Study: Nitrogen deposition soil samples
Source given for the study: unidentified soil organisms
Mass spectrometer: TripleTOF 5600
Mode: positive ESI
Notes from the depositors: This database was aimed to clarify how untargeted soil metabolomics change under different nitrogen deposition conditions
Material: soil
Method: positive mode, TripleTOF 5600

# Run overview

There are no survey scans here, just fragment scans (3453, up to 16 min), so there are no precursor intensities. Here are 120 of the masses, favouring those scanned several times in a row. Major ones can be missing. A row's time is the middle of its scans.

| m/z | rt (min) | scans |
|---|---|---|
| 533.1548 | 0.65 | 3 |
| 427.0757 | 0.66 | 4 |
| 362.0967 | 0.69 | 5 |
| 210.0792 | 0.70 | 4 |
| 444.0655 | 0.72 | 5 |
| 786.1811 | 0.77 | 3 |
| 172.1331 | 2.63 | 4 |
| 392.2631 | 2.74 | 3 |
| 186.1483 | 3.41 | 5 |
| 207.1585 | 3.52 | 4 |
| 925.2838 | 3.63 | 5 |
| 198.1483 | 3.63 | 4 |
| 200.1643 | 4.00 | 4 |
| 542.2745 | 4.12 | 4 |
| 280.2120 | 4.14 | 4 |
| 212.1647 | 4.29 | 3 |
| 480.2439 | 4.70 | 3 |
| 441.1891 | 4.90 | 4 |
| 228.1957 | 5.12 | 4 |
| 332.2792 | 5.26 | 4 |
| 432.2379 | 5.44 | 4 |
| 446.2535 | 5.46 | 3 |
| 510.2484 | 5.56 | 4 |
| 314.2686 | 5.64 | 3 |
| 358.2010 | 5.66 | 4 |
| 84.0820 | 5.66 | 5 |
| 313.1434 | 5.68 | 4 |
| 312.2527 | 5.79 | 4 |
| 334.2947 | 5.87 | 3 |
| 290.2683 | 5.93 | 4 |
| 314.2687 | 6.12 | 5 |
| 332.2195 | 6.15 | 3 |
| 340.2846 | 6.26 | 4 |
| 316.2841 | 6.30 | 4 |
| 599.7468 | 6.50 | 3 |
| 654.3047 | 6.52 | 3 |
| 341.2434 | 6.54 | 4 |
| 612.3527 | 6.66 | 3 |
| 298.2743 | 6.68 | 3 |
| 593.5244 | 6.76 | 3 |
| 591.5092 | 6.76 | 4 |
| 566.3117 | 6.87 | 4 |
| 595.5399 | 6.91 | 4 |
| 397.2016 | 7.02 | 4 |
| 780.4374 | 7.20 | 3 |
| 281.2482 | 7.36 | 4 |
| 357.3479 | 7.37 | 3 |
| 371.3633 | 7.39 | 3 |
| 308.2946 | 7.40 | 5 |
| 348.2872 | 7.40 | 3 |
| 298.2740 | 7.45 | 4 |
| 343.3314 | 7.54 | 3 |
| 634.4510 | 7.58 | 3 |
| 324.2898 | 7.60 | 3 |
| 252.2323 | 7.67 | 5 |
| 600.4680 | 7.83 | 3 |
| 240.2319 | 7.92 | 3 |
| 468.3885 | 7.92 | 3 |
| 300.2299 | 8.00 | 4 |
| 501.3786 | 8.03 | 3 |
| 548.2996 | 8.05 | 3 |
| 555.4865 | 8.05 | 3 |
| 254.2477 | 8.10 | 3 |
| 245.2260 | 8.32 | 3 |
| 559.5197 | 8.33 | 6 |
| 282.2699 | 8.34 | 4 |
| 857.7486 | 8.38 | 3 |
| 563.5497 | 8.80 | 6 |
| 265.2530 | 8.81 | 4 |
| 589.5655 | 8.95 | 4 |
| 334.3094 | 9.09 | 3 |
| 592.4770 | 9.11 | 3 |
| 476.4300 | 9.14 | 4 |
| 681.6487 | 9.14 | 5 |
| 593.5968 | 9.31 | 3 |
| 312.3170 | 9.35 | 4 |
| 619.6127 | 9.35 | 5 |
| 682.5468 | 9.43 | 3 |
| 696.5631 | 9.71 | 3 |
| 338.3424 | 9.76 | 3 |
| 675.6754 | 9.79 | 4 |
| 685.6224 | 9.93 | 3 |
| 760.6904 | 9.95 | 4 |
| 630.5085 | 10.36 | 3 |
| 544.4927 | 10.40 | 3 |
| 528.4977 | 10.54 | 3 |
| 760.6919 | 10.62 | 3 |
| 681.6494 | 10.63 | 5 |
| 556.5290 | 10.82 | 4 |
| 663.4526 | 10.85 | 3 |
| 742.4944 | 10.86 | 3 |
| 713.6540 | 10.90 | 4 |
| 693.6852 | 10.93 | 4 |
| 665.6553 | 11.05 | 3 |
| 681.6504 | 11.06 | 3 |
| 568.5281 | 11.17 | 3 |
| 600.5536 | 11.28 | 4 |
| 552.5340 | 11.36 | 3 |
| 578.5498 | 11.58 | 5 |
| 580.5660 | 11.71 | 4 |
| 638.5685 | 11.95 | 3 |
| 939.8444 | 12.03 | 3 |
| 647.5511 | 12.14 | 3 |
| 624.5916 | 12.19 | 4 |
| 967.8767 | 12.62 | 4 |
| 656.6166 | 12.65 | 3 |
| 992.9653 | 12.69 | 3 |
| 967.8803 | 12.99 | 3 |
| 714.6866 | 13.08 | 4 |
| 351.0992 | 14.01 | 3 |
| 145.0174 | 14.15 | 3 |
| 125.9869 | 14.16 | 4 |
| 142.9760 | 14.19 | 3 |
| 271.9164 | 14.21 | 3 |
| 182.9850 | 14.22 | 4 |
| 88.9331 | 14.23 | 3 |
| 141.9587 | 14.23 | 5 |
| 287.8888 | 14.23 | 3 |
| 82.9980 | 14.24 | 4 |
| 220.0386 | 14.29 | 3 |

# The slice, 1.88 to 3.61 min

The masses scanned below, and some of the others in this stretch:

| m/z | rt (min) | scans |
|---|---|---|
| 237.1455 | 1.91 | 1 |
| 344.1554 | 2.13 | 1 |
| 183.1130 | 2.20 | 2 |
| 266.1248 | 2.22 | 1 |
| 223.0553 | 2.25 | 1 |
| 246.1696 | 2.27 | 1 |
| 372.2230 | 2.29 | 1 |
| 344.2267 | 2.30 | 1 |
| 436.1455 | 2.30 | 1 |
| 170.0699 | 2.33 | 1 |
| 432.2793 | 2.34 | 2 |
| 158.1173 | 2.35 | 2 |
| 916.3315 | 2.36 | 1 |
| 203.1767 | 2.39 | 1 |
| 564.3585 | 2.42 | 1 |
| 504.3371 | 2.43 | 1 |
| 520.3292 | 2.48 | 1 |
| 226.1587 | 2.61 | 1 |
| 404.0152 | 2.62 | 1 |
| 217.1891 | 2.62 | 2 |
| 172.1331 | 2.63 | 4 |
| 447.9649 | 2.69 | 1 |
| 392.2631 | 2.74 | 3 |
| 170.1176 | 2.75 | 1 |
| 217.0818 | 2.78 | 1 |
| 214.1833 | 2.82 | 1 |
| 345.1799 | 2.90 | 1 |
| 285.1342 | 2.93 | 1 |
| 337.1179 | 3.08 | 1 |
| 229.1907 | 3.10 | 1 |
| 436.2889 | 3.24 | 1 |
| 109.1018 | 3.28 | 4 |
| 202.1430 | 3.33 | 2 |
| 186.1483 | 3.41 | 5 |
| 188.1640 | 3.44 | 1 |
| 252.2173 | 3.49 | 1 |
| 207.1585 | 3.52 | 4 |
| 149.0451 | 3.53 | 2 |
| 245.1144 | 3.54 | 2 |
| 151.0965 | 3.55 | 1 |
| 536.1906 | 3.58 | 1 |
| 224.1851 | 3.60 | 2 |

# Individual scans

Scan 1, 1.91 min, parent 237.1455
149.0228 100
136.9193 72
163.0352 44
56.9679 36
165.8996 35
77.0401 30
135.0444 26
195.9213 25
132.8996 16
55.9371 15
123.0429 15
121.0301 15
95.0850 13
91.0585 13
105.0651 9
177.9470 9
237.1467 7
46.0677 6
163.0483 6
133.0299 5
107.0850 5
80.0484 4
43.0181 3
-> Small ions: 105.0651 C3H9N2O2+, 95.0850 C7H11+.

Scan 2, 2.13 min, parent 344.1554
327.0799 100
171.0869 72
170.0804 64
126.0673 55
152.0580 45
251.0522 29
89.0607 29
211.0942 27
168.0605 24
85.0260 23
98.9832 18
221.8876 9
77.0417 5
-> Small ions: 171.0869 C6H11N4O2+, 89.0607 C4H9O2+. Commonly read as 89.0607 (polyethylene glycol unit), though other structures fit.

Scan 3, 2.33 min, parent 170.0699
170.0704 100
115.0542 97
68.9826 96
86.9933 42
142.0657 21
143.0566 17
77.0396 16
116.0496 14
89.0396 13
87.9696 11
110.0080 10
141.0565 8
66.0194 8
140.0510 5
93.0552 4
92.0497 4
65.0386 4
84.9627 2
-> Likely formula C10H7N3 ([M+H]+, ion C10H8N3+).

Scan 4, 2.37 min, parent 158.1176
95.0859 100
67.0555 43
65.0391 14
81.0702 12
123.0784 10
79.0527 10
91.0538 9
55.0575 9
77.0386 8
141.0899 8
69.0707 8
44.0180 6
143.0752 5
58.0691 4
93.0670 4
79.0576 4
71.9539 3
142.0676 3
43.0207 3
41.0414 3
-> Ion formula C8H16NO2+; adduct and structure open. Likely class: Oxanes.
Peak formulas, by exact mass:
  65.0391 C5H5+
  69.0707 C5H9+
  77.0386 C6H5+
  81.0702 C6H9+
  91.0538 C7H7+
  95.0859 C7H11+
  141.0899 C8H13O2+

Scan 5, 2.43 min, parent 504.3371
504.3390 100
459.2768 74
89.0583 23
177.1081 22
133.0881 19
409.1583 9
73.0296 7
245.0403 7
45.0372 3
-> Tentative composition C22H50NO11+. The call may need more than this one scan.
Peak formulas, by exact mass:
  459.2768 C20H43O11+
  504.3390 precursor

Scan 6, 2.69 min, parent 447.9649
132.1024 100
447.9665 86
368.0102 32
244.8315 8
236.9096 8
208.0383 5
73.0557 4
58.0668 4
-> Mass differences fit SO3 to 368.0102. Small ions: 132.1024 C6H14NO2+.

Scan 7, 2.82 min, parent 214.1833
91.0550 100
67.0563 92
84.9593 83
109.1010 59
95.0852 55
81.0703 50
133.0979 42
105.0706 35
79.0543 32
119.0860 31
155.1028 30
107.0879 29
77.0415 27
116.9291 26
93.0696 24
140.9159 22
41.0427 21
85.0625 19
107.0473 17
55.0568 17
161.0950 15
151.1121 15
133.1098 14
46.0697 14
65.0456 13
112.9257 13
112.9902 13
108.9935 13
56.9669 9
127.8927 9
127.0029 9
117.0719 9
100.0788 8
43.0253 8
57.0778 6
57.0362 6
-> Unassigned.

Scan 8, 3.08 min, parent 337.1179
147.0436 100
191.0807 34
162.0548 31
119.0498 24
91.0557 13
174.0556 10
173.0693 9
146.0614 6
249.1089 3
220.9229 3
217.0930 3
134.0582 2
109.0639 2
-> Ion formula C19H17N2O4+; adduct and structure open.
Peak formulas, by exact mass:
  119.0498 C8H7O+
  147.0436 C9H7O2+
  162.0548 C9H8NO2+
  174.0556 C10H8NO2+
  191.0807 C10H11N2O2+

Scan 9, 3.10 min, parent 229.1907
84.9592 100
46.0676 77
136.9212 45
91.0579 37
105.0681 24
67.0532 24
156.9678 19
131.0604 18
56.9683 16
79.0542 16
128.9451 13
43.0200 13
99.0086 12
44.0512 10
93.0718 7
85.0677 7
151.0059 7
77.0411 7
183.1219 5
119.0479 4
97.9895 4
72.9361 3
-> Unknown.

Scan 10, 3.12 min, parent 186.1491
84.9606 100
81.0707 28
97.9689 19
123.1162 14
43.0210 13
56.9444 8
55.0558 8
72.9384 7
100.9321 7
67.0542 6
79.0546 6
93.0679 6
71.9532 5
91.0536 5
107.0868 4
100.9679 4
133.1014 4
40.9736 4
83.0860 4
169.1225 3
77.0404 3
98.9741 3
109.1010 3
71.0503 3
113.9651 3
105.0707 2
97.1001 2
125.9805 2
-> Ion formula C10H20NO2+; adduct and structure open. A better scan would help confirm this. Some main peaks are unassigned, so the spectrum may be mixed.

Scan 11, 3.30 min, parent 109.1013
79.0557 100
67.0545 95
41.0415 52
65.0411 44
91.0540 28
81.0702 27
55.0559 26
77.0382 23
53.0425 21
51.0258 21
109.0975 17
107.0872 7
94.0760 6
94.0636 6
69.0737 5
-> Tentative composition C8H13+. The call may need more than this one scan. Some main peaks are unassigned, so the spectrum may be mixed.

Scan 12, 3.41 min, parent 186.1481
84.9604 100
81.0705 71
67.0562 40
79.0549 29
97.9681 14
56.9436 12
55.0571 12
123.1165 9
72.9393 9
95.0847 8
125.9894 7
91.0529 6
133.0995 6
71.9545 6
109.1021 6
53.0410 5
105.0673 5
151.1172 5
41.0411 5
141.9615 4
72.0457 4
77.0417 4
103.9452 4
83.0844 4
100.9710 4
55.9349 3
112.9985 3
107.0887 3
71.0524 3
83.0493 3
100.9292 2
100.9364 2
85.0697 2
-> Tentative composition C10H20NO2+. A better scan would help confirm this. Some main peaks are unassigned, so the spectrum may be mixed.

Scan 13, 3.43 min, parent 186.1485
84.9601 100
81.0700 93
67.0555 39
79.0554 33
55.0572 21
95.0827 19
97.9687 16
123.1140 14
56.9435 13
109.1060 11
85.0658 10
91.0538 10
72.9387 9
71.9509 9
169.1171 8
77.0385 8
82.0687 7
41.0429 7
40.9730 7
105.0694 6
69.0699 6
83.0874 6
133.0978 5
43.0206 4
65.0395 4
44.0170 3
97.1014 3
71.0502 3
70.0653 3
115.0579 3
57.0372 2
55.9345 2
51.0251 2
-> Ion formula C10H20NO2+; adduct and structure open. A better scan would help confirm this. Some main peaks are unassigned, so the spectrum may be mixed.

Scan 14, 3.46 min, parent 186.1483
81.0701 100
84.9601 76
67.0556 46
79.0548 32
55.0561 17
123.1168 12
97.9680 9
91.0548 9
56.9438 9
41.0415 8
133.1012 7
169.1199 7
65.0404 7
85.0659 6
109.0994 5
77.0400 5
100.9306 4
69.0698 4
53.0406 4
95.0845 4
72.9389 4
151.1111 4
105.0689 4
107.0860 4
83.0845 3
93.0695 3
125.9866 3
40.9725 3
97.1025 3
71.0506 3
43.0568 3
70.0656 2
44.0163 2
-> Tentative composition C10H20NO2+. A better scan would help confirm this.
Peak formulas, by exact mass:
  69.0698 C5H9+
  79.0548 C6H7+
  81.0701 C6H9+
  91.0548 C7H7+
  123.1168 C9H15+
  133.1012 C10H13+

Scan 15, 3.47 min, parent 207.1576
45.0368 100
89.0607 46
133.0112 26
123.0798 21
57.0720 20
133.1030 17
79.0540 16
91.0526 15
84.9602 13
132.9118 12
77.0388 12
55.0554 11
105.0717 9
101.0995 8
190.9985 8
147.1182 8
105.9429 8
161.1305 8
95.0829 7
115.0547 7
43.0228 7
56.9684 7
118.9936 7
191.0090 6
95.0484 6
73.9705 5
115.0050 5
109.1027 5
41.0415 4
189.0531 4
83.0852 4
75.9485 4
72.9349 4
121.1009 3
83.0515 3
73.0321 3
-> Tentatively Triethylene glycol monobutyl ether, CCCCOCCOCCOCCO (C10H22O4, [M+H]+). Some main peaks are unassigned, so the spectrum may be mixed.

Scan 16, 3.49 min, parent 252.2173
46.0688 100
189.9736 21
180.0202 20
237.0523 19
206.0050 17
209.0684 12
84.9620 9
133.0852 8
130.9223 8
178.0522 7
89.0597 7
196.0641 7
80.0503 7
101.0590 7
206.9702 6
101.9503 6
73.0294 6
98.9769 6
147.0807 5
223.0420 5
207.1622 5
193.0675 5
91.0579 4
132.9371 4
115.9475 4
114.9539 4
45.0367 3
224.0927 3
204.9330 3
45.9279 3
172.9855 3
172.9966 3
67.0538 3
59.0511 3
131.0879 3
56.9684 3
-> Unassigned.

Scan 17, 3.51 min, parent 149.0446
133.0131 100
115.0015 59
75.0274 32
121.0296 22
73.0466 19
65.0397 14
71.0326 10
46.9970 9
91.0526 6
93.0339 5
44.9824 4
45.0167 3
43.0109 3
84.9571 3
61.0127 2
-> Not annotated.

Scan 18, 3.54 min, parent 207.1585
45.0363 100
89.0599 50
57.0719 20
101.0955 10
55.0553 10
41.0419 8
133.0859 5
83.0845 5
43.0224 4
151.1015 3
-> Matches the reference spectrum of Triethylene glycol monobutyl ether. Formula C10H22O4, ion [M+H]+, structure CCCCOCCOCCOCCO. Belongs to Organooxygen compounds.
Peak formulas, by exact mass:
  89.0599 C4H9O2+
  101.0955 C6H13O+
  133.0859 C6H13O3+

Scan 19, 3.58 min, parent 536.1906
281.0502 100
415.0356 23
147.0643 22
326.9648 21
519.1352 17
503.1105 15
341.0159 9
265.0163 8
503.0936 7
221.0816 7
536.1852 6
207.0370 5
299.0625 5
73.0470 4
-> Reads as siloxane background ion.

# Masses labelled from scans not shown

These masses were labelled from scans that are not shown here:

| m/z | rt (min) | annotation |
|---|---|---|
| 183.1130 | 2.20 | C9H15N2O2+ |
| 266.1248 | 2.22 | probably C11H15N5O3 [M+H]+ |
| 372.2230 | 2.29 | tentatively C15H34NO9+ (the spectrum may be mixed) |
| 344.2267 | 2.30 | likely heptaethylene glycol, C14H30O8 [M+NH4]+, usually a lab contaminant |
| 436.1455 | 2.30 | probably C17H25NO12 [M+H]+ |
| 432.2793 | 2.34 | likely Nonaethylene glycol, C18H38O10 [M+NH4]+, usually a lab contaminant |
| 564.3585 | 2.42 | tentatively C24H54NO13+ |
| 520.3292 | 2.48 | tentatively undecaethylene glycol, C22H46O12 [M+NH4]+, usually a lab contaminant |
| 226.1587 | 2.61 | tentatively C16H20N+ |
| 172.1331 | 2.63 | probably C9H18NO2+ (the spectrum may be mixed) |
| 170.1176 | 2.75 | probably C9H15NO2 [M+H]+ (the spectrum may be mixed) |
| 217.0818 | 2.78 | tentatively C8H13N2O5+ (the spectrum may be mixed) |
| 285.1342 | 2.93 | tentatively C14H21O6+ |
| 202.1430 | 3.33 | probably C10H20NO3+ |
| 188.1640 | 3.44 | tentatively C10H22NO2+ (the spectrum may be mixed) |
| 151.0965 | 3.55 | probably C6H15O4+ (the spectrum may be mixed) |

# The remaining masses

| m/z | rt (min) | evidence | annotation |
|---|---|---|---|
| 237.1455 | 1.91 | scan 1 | unlabelled |
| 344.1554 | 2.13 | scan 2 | unlabelled |
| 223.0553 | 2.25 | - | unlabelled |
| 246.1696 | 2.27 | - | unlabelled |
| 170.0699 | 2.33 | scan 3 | probably C10H7N3 [M+H]+ |
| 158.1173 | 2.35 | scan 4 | C8H16NO2+ |
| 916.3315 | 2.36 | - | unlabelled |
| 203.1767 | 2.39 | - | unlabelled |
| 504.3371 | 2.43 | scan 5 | tentatively C22H50NO11+ |
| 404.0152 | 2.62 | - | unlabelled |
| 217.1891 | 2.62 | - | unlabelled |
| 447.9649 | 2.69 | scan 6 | unlabelled |
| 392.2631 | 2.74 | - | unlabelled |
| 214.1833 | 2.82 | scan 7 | unlabelled |
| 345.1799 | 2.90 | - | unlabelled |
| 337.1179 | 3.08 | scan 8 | C19H17N2O4+ |
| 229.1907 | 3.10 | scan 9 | unlabelled |
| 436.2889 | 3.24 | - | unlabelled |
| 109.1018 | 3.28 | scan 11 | tentatively C8H13+ (the spectrum may be mixed) |
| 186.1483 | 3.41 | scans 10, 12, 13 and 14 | probably C10H20NO2+ (the spectrum may be mixed) |
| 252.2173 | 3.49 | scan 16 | unlabelled |
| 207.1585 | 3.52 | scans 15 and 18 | putatively Triethylene glycol monobutyl ether, C10H22O4 [M+H]+, usually a lab contaminant |
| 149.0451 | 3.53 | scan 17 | unlabelled |
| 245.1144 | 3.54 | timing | probably [M+K]+ of the molecule that gives 207.1585 (putatively Triethylene glycol monobutyl ether), usually a lab contaminant |
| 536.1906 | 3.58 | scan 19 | probably a siloxane background ion |
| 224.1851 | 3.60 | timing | probably [M+NH4]+ of the molecule that gives 207.1585 (putatively Triethylene glycol monobutyl ether), usually a lab contaminant |

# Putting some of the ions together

- At 3.52 min, 3 masses probably come from one molecule, putatively Triethylene glycol monobutyl ether (C10H22O4), usually a lab contaminant: 207.1585 [M+H]+, 224.1851 [M+NH4]+ and 245.1144 [M+K]+.